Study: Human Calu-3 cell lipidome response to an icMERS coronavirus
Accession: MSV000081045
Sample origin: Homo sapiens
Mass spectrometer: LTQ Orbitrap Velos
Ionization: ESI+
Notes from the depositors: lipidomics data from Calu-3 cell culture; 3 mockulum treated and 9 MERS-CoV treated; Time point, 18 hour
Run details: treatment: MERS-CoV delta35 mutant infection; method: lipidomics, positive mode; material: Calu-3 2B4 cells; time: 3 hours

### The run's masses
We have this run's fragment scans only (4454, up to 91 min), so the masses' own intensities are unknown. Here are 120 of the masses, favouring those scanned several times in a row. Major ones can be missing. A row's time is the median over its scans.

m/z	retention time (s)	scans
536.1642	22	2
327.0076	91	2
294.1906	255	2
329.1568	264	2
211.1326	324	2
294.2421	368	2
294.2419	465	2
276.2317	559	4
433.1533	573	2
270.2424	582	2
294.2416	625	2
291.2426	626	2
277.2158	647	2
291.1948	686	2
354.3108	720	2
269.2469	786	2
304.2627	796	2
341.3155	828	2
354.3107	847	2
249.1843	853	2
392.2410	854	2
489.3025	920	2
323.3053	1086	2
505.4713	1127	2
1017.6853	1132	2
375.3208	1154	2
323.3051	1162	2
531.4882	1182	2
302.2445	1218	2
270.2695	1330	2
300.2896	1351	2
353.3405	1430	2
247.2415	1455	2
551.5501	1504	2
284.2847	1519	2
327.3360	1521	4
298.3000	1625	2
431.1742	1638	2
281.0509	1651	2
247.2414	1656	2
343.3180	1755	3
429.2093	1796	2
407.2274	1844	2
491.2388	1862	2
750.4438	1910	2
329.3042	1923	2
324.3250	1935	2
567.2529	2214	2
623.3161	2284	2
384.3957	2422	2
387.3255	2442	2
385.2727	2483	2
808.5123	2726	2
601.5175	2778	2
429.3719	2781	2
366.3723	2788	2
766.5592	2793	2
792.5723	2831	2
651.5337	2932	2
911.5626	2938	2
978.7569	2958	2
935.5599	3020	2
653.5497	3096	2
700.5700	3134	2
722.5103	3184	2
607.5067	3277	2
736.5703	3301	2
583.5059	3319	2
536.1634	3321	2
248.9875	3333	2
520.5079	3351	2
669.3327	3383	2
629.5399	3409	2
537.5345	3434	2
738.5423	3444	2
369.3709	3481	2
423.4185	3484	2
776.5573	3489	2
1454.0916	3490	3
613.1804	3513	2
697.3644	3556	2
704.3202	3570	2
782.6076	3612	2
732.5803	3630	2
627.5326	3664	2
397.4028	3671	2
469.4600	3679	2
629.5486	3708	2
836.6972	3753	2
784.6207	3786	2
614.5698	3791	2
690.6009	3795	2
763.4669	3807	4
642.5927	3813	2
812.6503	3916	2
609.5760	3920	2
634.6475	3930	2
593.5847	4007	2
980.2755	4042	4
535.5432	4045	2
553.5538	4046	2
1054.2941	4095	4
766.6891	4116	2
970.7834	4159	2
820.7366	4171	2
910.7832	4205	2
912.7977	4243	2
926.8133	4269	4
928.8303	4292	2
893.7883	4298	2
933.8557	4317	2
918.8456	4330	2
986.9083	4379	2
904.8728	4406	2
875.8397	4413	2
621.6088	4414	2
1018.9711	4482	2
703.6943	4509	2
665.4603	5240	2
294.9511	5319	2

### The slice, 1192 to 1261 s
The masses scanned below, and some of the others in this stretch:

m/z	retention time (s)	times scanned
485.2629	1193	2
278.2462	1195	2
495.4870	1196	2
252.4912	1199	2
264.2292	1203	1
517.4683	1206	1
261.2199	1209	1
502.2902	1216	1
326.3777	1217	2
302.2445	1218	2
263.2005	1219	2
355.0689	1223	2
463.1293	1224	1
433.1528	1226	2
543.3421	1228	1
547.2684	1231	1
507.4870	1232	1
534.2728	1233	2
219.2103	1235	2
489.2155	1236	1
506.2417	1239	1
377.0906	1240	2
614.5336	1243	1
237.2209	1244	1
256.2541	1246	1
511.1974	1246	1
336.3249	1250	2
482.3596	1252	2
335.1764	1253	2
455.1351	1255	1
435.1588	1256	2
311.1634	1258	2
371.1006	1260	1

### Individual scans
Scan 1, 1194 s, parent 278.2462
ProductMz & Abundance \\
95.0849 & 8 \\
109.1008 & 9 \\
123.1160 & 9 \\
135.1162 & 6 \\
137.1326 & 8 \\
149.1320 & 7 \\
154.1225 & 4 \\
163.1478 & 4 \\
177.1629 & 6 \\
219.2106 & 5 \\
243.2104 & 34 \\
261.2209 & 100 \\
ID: Formula candidates: C18H32NO+, score 0.68. If right, neutral C18H31NO, [M+H]+. Assuming C18H32NO+: assigned ions: 261.2209 C18H29O+, 243.2104 C18H27+, 219.2106 C16H27+, 177.1629 C13H21+, 163.1478 C12H19+, 154.1225 C9H16NO+, 149.1320 C11H17+, 137.1326 C10H17+, 135.1162 C10H15+, 123.1160 C9H15+, 109.1008 C8H13+, 95.0849 C7H11+. Precursor loses NH3 to 261.2209, H2O + NH3 to 243.2104.

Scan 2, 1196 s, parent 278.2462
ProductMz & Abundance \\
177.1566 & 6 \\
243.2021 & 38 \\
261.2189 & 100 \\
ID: Ion formula C18H32NO+; adduct and structure open. A better scan would help confirm this.

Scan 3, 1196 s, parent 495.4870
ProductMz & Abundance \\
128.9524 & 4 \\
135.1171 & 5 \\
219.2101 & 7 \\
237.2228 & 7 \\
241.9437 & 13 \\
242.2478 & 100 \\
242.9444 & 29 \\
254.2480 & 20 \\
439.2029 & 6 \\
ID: Formula candidates: C31H63N2O2+, score 0.42.

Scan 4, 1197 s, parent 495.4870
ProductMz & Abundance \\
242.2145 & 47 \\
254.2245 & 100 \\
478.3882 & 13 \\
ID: Tentative composition C31H63N2O2+. A better scan would help confirm this. Confidence 0.79.
Candidates for C31H62N2O2 [M+H]+, with the chance of each:
- N-[(pentadecanoylamino)methyl]pentadecanamide, CCCCCCCCCCCCCCC(=O)NCNC(=O)CCCCCCCCCCCCCC 0.17
- something else 0.83

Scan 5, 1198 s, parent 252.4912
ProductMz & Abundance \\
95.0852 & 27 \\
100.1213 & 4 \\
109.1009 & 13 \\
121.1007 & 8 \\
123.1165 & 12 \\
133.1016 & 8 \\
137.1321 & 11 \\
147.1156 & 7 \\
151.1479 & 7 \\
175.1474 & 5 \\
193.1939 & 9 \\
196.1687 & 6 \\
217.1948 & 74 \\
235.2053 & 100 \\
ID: Not annotated.

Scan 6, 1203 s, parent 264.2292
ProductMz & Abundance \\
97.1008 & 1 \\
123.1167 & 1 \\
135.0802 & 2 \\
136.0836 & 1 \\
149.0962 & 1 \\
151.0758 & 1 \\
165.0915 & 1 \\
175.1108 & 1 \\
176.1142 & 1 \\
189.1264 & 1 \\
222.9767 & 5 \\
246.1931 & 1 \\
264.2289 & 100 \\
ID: Tentative composition C15H31NNaO+. This ion alone may not settle the call.

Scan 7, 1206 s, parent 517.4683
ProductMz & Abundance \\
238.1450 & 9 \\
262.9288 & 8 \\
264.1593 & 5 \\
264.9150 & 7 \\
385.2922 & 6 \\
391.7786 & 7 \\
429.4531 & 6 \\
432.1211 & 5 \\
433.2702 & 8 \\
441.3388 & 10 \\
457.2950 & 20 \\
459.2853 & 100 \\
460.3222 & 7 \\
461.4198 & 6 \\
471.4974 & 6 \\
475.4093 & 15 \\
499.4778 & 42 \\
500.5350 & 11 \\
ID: Tentative composition C31H62N2NaO2+. This ion alone may not settle the call. Some main peaks are unassigned, so the spectrum may be mixed.

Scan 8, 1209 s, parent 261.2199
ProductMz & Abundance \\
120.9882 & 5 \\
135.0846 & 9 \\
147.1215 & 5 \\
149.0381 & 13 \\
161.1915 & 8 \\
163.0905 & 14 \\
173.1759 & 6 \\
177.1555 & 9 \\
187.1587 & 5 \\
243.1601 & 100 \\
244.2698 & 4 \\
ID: Tentative composition C18H29O+. A better scan would help confirm this. Some main peaks are unassigned, so the spectrum may be mixed.

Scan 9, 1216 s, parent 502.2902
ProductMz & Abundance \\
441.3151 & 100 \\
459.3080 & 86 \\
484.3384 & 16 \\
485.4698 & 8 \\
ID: Tentative composition C23H46NNaO7P+. A better scan would help confirm this. Some main peaks are unassigned, so the spectrum may be mixed.

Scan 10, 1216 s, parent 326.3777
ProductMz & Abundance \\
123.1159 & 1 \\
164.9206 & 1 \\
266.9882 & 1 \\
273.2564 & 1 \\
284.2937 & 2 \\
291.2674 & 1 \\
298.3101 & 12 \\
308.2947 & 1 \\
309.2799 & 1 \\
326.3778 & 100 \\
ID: Tentative composition C22H48N+. A better scan would help confirm this.

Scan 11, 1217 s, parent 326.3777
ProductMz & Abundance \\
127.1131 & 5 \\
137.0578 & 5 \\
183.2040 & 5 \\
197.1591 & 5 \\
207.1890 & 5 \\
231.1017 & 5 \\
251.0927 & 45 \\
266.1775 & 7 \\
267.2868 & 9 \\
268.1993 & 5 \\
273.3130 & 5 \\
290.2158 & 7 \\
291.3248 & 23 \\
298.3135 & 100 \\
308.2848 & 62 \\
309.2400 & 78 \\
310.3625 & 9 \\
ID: Tentative composition C22H48N+. A better scan would help confirm this.

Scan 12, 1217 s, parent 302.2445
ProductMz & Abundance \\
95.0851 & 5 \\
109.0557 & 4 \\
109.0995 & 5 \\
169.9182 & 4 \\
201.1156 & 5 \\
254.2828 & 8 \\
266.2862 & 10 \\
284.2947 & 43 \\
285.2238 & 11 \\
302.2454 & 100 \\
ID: Ion formula C18H33NNaO+; adduct and structure open. This ion alone may not settle the call.

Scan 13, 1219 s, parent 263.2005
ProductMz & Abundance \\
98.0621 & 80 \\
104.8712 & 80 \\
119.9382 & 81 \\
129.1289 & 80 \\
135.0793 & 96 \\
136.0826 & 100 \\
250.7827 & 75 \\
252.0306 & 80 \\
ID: Tentative composition C17H27O2+. A better scan would help confirm this.

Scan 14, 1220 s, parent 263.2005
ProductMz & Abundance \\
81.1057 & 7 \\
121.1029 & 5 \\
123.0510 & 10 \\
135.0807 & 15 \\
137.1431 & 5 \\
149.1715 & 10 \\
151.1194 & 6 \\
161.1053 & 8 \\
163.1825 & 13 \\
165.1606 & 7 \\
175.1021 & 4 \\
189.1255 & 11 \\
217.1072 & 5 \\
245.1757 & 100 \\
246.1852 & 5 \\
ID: Ion formula C17H27O2+; adduct and structure open. A better scan would help confirm this. Some main peaks are unassigned, so the spectrum may be mixed.

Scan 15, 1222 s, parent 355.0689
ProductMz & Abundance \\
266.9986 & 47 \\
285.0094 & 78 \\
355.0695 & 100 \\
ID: Likely siloxane background ion. Confidence 0.95.

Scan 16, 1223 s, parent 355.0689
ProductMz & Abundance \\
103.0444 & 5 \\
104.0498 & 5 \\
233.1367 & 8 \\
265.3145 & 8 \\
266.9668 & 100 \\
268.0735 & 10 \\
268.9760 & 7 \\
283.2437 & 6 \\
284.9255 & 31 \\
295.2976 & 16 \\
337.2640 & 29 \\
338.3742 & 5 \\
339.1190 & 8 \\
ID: Likely siloxane background ion. A better scan would help confirm this. Confidence 0.93.

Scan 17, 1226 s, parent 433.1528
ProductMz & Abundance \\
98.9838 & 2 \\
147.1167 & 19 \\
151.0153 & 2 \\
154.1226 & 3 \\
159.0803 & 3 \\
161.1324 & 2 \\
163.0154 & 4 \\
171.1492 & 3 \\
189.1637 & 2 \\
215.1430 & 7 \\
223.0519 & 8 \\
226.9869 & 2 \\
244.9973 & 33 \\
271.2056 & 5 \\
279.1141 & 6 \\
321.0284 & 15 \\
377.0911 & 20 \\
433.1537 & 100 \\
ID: Formula candidates: C24H27NaO4P+, score 0.19. Precursor loses C4H8 to 377.0911. Low-mass fragments fit 171.1492 C9H19N2O+, 161.1324 C12H17+, 154.1226 C9H16NO+, 147.1167 C11H15+.

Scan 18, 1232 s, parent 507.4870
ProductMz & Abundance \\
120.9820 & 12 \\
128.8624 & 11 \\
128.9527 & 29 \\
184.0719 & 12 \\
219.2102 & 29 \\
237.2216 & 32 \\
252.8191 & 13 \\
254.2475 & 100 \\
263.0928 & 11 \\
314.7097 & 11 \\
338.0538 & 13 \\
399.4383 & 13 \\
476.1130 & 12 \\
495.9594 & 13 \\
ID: Tentative composition C32H63N2O2+. Confidence 0.54.
Peaks:
- 254.2475: C16H32NO+
- 237.2216: C16H29O+
- 219.2102: C16H27+

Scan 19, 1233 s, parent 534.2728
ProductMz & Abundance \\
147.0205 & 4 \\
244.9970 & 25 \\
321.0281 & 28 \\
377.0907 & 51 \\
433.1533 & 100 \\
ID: Formula candidates: C25H46NO7P2+, score 0.50. If right, neutral C25H45NO7P2, [M+H]+. Assuming C25H46NO7P2+: assigned product ions: 433.1533 C19H31O7P2+, 377.0907 C15H23O7P2+, 321.0281 C11H15O7P2+, 244.9970 C5H11O7P2+, 147.0205 C5H8O3P+.

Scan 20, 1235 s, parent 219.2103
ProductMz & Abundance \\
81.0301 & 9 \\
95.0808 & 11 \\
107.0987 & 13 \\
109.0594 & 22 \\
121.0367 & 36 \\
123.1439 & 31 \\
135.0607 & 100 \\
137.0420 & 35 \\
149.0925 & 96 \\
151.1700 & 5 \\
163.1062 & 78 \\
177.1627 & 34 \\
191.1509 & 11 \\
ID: Ion formula C16H27+; adduct and structure open. A better scan would help confirm this. Some main peaks are unassigned, so the spectrum may be mixed.

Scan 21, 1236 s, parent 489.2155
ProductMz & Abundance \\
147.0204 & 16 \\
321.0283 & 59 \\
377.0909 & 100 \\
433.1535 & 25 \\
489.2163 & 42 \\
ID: Formula candidates: C23H39O7P2+, score 0.41; C28H35NaO4P+, score 0.10. Precursor loses C4H8 to 433.1535.

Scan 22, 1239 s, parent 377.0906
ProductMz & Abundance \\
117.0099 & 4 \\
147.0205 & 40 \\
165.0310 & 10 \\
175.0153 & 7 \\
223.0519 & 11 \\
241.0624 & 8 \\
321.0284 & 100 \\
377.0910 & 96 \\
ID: Likely metal adduct ion. Confidence 0.66.

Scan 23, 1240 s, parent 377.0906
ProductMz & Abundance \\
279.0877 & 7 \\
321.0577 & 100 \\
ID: Probably not a sample metabolite as such: calcium adduct ion, CaC17H21O7+. A better scan would help confirm this. Confidence 0.77.

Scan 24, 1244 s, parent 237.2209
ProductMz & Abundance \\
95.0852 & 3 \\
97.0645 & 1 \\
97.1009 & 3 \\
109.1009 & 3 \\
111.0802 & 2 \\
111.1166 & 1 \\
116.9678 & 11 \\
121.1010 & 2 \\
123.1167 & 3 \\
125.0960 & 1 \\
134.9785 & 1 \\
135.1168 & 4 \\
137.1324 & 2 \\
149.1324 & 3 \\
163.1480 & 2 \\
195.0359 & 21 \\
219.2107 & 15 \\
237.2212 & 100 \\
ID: Ion formula C16H29O+; adduct and structure open. Confidence 0.99.
Peaks:
- 237.2212: C16H29O+ precursor
- 219.2107: C16H27+ loss of H2O
- 163.1480: C12H19+ loss of C4H10O
- 149.1324: C11H17+ loss of C5H12O
- 137.1324: C10H17+ loss of C6H12O
- 135.1168: C10H15+ loss of C6H14O
- 125.0960: C8H13O+ loss of C8H16
- 123.1167: C9H15+ loss of C7H14O
- 121.1010: C9H13+ loss of C7H16O
- 111.1166: C8H15+ loss of C8H14O
- 111.0802: C7H11O+ loss of C9H18
- 109.1009: C8H13+ loss of C8H16O
- 97.1009: C7H13+ loss of C9H16O
- 97.0645: C6H9O+ loss of C10H20
- 95.0852: C7H11+ loss of C9H18O

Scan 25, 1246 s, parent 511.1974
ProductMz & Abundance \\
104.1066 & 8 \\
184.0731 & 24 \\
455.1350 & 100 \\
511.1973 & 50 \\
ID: Precursor loses C4H8 to 455.1350. Low-mass fragments fit 104.1066 C5H14NO+.

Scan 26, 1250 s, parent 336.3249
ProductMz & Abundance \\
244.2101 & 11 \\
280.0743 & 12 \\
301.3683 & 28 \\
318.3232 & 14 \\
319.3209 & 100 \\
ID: Ion formula C22H42NO+; adduct and structure open. A better scan would help confirm this.

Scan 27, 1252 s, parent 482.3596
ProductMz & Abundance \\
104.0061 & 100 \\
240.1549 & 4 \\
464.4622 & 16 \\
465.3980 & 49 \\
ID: Ion formula C24H53NO6P+; adduct and structure open. A better scan would help confirm this.

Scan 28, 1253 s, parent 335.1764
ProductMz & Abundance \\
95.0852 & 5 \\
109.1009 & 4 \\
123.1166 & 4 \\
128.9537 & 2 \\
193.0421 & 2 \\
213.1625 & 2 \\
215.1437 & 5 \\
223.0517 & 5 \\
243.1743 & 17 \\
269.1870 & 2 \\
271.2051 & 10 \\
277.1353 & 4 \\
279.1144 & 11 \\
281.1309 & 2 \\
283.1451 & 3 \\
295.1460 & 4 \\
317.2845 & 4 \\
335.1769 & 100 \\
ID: Formula candidates: C20H28ClO2+, score 0.30. Precursor loses C4H8 to 279.1144. Low-mass fragments fit 123.1166 C9H15+, 109.1009 C8H13+, 95.0852 C7H11+.

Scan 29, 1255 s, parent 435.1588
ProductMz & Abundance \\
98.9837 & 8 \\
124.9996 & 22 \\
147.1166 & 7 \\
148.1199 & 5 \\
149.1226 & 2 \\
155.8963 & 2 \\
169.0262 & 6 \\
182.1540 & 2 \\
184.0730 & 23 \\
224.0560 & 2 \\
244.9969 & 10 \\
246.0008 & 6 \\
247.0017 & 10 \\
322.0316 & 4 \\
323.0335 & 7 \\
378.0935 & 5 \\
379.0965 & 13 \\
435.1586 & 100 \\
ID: Precursor loses C4H8 to 379.0965. Low-mass fragments fit 147.1166 C11H15+.

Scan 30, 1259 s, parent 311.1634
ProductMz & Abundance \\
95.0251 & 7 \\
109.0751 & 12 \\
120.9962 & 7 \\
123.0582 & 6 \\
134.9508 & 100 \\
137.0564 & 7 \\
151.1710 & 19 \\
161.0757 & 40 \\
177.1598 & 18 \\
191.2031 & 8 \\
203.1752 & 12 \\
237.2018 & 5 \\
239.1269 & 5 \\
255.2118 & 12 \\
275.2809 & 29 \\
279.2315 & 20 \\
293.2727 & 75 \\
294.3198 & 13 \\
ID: Ion formula C20H23O3+; adduct and structure open. A better scan would help confirm this.

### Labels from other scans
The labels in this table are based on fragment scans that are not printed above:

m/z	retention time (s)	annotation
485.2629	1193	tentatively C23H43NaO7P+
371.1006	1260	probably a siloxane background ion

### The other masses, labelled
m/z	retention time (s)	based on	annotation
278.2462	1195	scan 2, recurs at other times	probably C18H32NO+ (perhaps background, or a peak's tail)
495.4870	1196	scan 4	tentatively C31H63N2O2+
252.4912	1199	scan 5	no label
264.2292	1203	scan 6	tentatively C15H31NNaO+
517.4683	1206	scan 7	tentatively C31H62N2NaO2+ (the spectrum may be mixed)
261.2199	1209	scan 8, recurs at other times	tentatively C18H29O+ (the spectrum may be mixed) (perhaps background, or a peak's tail)
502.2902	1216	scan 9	tentatively C23H46NNaO7P+ (the spectrum may be mixed)
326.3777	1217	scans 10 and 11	tentatively C22H48N+
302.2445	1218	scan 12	probably C18H33NNaO+
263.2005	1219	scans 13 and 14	tentatively C17H27O2+
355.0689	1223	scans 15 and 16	probably a siloxane background ion
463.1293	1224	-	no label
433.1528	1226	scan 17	no label
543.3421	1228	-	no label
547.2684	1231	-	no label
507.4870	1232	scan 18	tentatively C32H63N2O2+
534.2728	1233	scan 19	no label
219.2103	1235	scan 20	probably C16H27+ (the spectrum may be mixed)
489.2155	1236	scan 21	no label
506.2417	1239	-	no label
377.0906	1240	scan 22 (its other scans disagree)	probably a metal adduct ion
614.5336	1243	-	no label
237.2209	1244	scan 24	C16H29O+
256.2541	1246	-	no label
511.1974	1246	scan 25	no label
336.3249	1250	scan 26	probably C22H42NO+
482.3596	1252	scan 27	probably C24H53NO6P+
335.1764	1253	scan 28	no label
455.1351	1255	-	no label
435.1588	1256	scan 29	no label
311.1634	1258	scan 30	probably C20H23O3+